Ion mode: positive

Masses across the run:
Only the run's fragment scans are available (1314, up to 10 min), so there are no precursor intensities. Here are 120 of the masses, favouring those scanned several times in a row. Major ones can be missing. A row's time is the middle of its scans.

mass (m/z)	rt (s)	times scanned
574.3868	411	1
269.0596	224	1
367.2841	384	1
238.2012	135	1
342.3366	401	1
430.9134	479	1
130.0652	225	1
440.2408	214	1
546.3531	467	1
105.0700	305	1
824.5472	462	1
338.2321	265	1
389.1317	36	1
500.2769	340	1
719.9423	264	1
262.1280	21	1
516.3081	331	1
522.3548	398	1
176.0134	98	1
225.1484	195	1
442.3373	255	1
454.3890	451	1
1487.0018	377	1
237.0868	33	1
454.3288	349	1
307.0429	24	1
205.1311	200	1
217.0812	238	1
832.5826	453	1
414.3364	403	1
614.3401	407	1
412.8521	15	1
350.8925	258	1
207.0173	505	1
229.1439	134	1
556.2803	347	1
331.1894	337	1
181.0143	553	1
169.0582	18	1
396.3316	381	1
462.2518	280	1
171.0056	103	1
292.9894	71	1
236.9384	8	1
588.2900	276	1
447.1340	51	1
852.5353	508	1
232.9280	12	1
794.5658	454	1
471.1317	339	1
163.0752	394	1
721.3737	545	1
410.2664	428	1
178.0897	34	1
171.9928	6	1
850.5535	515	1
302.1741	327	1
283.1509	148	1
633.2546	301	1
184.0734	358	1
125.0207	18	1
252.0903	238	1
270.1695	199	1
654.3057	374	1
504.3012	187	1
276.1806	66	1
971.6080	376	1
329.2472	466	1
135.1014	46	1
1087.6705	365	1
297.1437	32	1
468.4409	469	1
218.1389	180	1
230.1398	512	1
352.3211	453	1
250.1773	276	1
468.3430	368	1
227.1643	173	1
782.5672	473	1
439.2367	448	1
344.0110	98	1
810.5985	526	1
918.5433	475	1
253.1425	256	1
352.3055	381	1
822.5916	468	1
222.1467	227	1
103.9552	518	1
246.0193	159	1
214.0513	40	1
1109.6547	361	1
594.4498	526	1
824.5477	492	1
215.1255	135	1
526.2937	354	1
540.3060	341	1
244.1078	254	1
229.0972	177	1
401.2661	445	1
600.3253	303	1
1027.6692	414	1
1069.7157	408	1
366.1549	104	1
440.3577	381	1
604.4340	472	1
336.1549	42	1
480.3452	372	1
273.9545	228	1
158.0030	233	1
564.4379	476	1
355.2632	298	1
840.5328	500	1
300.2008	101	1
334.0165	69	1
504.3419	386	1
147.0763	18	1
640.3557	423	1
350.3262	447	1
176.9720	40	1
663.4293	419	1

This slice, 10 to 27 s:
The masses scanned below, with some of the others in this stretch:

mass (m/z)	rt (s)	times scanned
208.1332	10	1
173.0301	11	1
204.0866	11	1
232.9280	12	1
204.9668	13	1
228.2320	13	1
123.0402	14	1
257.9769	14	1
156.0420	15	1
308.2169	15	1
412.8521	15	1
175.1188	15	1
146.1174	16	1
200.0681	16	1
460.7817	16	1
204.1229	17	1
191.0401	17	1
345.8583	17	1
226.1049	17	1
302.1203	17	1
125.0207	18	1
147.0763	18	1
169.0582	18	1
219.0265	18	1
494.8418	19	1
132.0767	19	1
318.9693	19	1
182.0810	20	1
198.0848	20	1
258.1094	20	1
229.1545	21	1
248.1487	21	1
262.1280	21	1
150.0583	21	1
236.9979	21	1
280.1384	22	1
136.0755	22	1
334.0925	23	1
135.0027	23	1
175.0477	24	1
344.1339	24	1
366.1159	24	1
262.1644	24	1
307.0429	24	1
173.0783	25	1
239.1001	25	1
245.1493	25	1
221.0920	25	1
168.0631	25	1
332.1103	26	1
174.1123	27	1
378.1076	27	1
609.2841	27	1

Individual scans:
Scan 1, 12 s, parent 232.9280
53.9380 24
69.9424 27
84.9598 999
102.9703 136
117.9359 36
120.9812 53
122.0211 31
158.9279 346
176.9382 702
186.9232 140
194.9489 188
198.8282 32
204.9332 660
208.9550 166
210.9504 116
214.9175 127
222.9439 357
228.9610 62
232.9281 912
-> Reads as inorganic or metal-containing ion.

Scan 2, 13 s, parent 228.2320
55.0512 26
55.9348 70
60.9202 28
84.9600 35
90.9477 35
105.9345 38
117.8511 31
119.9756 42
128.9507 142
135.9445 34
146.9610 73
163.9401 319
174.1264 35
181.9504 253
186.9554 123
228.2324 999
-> Reads as inorganic or metal-containing ion.

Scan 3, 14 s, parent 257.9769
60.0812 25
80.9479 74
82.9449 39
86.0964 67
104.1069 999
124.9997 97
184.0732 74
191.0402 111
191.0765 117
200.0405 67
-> Reads as inorganic or metal-containing ion. This scan alone may not settle the call.

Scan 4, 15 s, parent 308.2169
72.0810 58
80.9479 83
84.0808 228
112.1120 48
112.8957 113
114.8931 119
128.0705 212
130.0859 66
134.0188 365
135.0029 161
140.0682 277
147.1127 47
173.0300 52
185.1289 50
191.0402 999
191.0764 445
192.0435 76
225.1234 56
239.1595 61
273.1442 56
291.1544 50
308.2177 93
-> Composition C13H30N3O5+; not identified further. This scan alone may not settle the call. Some main peaks are unassigned, so the spectrum may be mixed.

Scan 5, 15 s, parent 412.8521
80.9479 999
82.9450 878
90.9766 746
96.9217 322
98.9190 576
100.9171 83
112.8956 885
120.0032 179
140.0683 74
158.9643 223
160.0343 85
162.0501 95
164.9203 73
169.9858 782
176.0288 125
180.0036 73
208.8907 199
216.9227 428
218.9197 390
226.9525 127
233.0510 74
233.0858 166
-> Reads as inorganic or metal-containing ion.

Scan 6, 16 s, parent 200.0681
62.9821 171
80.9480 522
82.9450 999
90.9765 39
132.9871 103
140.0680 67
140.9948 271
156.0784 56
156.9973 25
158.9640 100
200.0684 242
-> Composition C7H15KNO3+; not identified further. Another ion of the same compound would help confirm this. Some main peaks are unassigned, so the spectrum may be mixed.

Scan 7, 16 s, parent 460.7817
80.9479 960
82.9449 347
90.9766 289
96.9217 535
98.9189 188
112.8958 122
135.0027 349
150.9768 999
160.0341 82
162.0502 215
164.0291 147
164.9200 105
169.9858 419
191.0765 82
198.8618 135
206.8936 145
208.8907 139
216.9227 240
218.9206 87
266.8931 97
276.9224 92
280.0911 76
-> Reads as inorganic or metal-containing ion.

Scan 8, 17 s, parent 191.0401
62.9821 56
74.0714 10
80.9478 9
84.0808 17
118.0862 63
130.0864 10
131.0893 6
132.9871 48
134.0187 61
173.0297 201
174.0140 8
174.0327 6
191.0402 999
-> Neutral losses: H2O to 173.0297.

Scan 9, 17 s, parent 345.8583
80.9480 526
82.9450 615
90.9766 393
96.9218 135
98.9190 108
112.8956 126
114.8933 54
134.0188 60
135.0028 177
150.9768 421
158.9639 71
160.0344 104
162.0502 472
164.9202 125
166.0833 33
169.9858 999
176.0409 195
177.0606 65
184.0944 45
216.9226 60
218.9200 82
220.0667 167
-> Reads as inorganic or metal-containing ion.

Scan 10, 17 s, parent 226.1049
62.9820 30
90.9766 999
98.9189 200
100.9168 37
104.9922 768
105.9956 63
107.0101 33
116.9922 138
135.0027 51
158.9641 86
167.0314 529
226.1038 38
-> Tentative composition C9H17NNaO4+. Some main peaks are unassigned, so the spectrum may be mixed.

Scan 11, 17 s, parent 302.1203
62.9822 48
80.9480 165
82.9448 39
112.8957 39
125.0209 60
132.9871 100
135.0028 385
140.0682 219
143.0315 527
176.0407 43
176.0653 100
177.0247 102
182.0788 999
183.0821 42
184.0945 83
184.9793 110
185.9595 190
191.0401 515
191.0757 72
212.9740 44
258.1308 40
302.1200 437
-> Tentative composition C11H21NNaO7+.
Peak formulas, by exact mass: 125.0209 = C4H6NaO3+ loss of C7H15NO4; 140.0682 = C5H11NNaO2+ loss of C6H10O5; 143.0315 = C4H8NaO4+ loss of C7H13NO3; 182.0788 = C7H13NNaO3+ loss of C4H8O4; 184.0945 = C7H15NNaO3+ loss of C4H6O4; 302.1200 = precursor

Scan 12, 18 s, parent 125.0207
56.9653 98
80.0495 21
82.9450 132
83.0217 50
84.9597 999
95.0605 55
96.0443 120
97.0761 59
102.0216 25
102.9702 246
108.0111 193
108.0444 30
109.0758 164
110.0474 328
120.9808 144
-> Unassigned.

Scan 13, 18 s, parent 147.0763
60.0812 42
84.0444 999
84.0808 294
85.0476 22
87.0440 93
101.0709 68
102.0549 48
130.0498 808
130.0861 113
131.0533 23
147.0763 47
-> Neutral formula C5H10N2O3 ([M+H]+); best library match Glutamine, SMILES NC(CCC(=N)O)C(=O)O. (Organic acids and derivatives / Carboxylic acids and derivatives).
Peak formulas, by exact mass: 84.0444 = C4H6NO+ loss of CH5NO2; 101.0709 = C4H9N2O+ loss of CH2O2; 102.0549 = C4H8NO2+ loss of CH3NO; 130.0498 = C5H8NO3+ loss of NH3; 147.0763 = precursor

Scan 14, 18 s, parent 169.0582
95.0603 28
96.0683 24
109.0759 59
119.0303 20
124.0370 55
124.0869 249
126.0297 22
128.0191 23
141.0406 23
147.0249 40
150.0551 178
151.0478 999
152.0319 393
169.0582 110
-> Appears at about the same time as scan 13, and together they fit one molecule, C5H10N2O3, as [M+H]+ there and [M+Na]+ here. [M+Na]+ of C5H10N2O3, probably Glutamine, NC(=O)CCC(N)C(=O)O. Class: Carboxylic acids and derivatives.
Structure candidates for C5H10N2O3 [M+Na]+, most likely first: 0.82 Glutamine, NC(=O)CCC(N)C(=O)O; 0.18 other
Peak formulas, by exact mass: 124.0370 = C4H7NNaO2+ loss of CH3NO; 151.0478 = C5H8N2NaO2+ loss of H2O; 152.0319 = C5H7NNaO3+ loss of NH3; 169.0582 = precursor

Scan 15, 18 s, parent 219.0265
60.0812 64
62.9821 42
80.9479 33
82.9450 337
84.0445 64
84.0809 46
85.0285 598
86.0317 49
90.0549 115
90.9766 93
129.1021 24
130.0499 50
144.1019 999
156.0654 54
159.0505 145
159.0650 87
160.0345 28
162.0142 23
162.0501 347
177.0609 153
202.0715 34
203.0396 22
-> Tentative composition C6H12KO6+. Another ion of the same compound would help confirm this. Some main peaks are unassigned, so the spectrum may be mixed.

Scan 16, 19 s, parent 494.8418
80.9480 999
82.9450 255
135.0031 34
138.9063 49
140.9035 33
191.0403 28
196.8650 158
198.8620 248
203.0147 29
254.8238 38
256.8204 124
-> Reads as inorganic or metal-containing ion.

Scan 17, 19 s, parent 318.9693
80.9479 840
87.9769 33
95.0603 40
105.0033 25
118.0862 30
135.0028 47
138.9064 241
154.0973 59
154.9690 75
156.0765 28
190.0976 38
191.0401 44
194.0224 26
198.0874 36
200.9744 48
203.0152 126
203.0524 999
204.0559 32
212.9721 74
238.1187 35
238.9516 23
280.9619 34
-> Neutral losses: C6H12O6 to 138.9064.

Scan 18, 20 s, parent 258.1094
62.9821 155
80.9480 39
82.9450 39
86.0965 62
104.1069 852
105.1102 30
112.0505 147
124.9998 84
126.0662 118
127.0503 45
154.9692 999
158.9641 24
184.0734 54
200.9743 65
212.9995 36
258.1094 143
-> Composition C8H21NO6P+; not identified further.

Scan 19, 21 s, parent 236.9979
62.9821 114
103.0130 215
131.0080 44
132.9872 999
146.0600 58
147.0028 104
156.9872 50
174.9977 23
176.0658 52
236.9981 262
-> Candidate ion formulas, none certain: C7H10O5PS+, score 0.09.

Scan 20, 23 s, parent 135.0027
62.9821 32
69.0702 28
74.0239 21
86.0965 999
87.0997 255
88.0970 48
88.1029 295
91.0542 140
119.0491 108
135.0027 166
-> Unknown.

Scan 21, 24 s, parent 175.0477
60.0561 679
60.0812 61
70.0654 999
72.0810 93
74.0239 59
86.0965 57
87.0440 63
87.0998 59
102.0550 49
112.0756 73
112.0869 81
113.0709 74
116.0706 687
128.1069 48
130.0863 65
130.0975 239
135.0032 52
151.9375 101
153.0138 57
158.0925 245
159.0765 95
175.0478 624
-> Composition C7H8N2NaO2+; not identified further. Another ion of the same compound would help confirm this.

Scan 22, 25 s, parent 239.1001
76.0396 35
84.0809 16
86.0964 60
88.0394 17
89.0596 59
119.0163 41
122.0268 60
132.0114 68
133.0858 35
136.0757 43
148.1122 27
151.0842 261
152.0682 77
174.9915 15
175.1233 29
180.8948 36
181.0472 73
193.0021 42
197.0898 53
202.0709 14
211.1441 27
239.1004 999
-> Tentatively 2,5-Bis(acetylamino)pentanoic acid, CC(=O)NCCCC(NC(C)=O)C(=O)O or a related isomer (C9H16N2O4, [M+Na]+). Class: Carboxylic acids and derivatives.
Structure candidates for C9H16N2O4 [M+Na]+, most likely first: 0.43 2,5-Bis(acetylamino)pentanoic acid, CC(=O)NCCCC(NC(C)=O)C(=O)O; 0.57 other
Peak formulas, by exact mass: 76.0396 = C2H6NO2+ loss of C7H10NNaO2; 84.0809 = C5H10N+ loss of C4H6NNaO4; 86.0964 = C5H12N+ loss of C4H4NNaO4; 88.0394 = C3H6NO2+ loss of C6H10NNaO2; 89.0596 = C4H9O2+ loss of C5H7N2NaO2; 133.0858 = C6H13O3+ loss of C3H3N2NaO; 136.0757 = C8H10NO+; 151.0842 = C6H12N2NaO+ loss of C3H4O3; 152.0682 = C6H11NNaO2+ loss of C3H5NO2; 181.0472 = C7H10NaO4+ loss of C2H6N2; 197.0898 = C7H14N2NaO3+ loss of C2H2O; 239.1004 = precursor

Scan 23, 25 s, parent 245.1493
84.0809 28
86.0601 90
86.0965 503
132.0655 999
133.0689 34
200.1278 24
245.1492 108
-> [M+H]+ of C11H20N2O4; probably CC(C)CC(N)C(=O)N1CC(O)CC1C(=O)O or a near isomer. Class: Carboxylic acids and derivatives.
Peak formulas, by exact mass: 86.0601 = C4H8NO+ loss of C7H13NO3; 86.0965 = C5H12N+ loss of C6H9NO4; 132.0655 = C5H10NO3+ loss of C6H11NO; 245.1492 = precursor

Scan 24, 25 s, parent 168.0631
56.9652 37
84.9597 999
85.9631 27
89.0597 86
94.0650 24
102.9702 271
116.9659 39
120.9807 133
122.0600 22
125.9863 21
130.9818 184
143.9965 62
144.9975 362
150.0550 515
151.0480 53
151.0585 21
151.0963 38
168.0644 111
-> Composition C6H11NNaO3+; not identified further. Another ion of the same compound would help confirm this. Some main peaks are unassigned, so the spectrum may be mixed.

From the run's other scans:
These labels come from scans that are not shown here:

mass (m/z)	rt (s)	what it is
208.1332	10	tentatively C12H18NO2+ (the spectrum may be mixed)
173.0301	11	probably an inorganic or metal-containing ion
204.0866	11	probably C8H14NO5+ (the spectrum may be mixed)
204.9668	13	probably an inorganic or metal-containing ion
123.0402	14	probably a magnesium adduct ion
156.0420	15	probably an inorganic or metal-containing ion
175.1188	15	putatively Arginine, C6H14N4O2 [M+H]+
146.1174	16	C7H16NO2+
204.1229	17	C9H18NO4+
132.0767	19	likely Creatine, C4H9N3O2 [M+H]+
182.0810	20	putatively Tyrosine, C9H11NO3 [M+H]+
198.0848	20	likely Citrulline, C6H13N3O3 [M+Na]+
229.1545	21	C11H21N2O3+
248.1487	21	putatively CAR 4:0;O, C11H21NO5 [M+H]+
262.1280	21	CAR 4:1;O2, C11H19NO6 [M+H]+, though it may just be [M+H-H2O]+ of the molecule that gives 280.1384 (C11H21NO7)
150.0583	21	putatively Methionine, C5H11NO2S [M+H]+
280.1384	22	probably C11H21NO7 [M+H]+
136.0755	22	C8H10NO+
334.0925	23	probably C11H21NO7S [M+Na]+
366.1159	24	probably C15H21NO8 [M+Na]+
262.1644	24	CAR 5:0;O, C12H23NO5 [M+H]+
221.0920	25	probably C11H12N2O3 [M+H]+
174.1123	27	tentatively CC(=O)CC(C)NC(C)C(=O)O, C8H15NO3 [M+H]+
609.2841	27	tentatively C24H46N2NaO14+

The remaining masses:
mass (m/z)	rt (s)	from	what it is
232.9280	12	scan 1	probably an inorganic or metal-containing ion
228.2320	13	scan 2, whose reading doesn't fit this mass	not assigned
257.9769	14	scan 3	probably an inorganic or metal-containing ion
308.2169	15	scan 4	probably C13H30N3O5+ (the spectrum may be mixed)
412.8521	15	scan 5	probably an inorganic or metal-containing ion
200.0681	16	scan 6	probably C7H15KNO3+ (the spectrum may be mixed)
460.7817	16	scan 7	probably an inorganic or metal-containing ion
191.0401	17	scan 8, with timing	probably [M+2Na-H]+ of the molecule that gives 147.0763 (putatively Glutamine)
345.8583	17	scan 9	probably an inorganic or metal-containing ion
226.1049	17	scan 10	tentatively C9H17NNaO4+ (the spectrum may be mixed)
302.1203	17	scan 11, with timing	probably [M+Na]+ of the molecule that gives 280.1384 (C11H21NO7)
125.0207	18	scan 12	not assigned
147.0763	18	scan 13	putatively Glutamine, C5H10N2O3 [M+H]+
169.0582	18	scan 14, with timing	probably [M+Na]+ of the molecule that gives 147.0763 (putatively Glutamine)
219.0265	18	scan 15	tentatively C6H12KO6+ (the spectrum may be mixed)
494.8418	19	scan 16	probably an inorganic or metal-containing ion
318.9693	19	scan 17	not assigned
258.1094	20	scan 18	probably C8H21NO6P+
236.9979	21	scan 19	not assigned
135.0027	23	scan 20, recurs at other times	not assigned (perhaps background, or a peak's tail)
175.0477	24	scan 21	probably C7H8N2NaO2+
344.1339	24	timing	probably [M+H]+ of the molecule that gives 366.1159 (C15H21NO8)
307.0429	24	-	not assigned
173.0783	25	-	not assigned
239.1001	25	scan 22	tentatively 2,5-Bis(acetylamino)pentanoic acid or an isomer, C9H16N2O4 [M+Na]+
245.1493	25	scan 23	likely CC(C)CC(N)C(=O)N1CC(O)CC1C(=O)O or an isomer, C11H20N2O4 [M+H]+
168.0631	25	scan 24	probably C6H11NNaO3+ (the spectrum may be mixed)
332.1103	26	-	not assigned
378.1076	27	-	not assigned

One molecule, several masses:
- At 18 s, 3 masses probably come from one molecule, putatively Glutamine (C5H10N2O3): 147.0763 [M+H]+, 169.0582 [M+Na]+ and 191.0401 [M+2Na-H]+.
- At 22 s, 2 masses probably come from one molecule, C11H21NO7: 280.1384 [M+H]+ and 302.1203 [M+Na]+.
- At 24 s, 2 masses probably come from one molecule, C15H21NO8: 366.1159 [M+Na]+ and 344.1339 [M+H]+.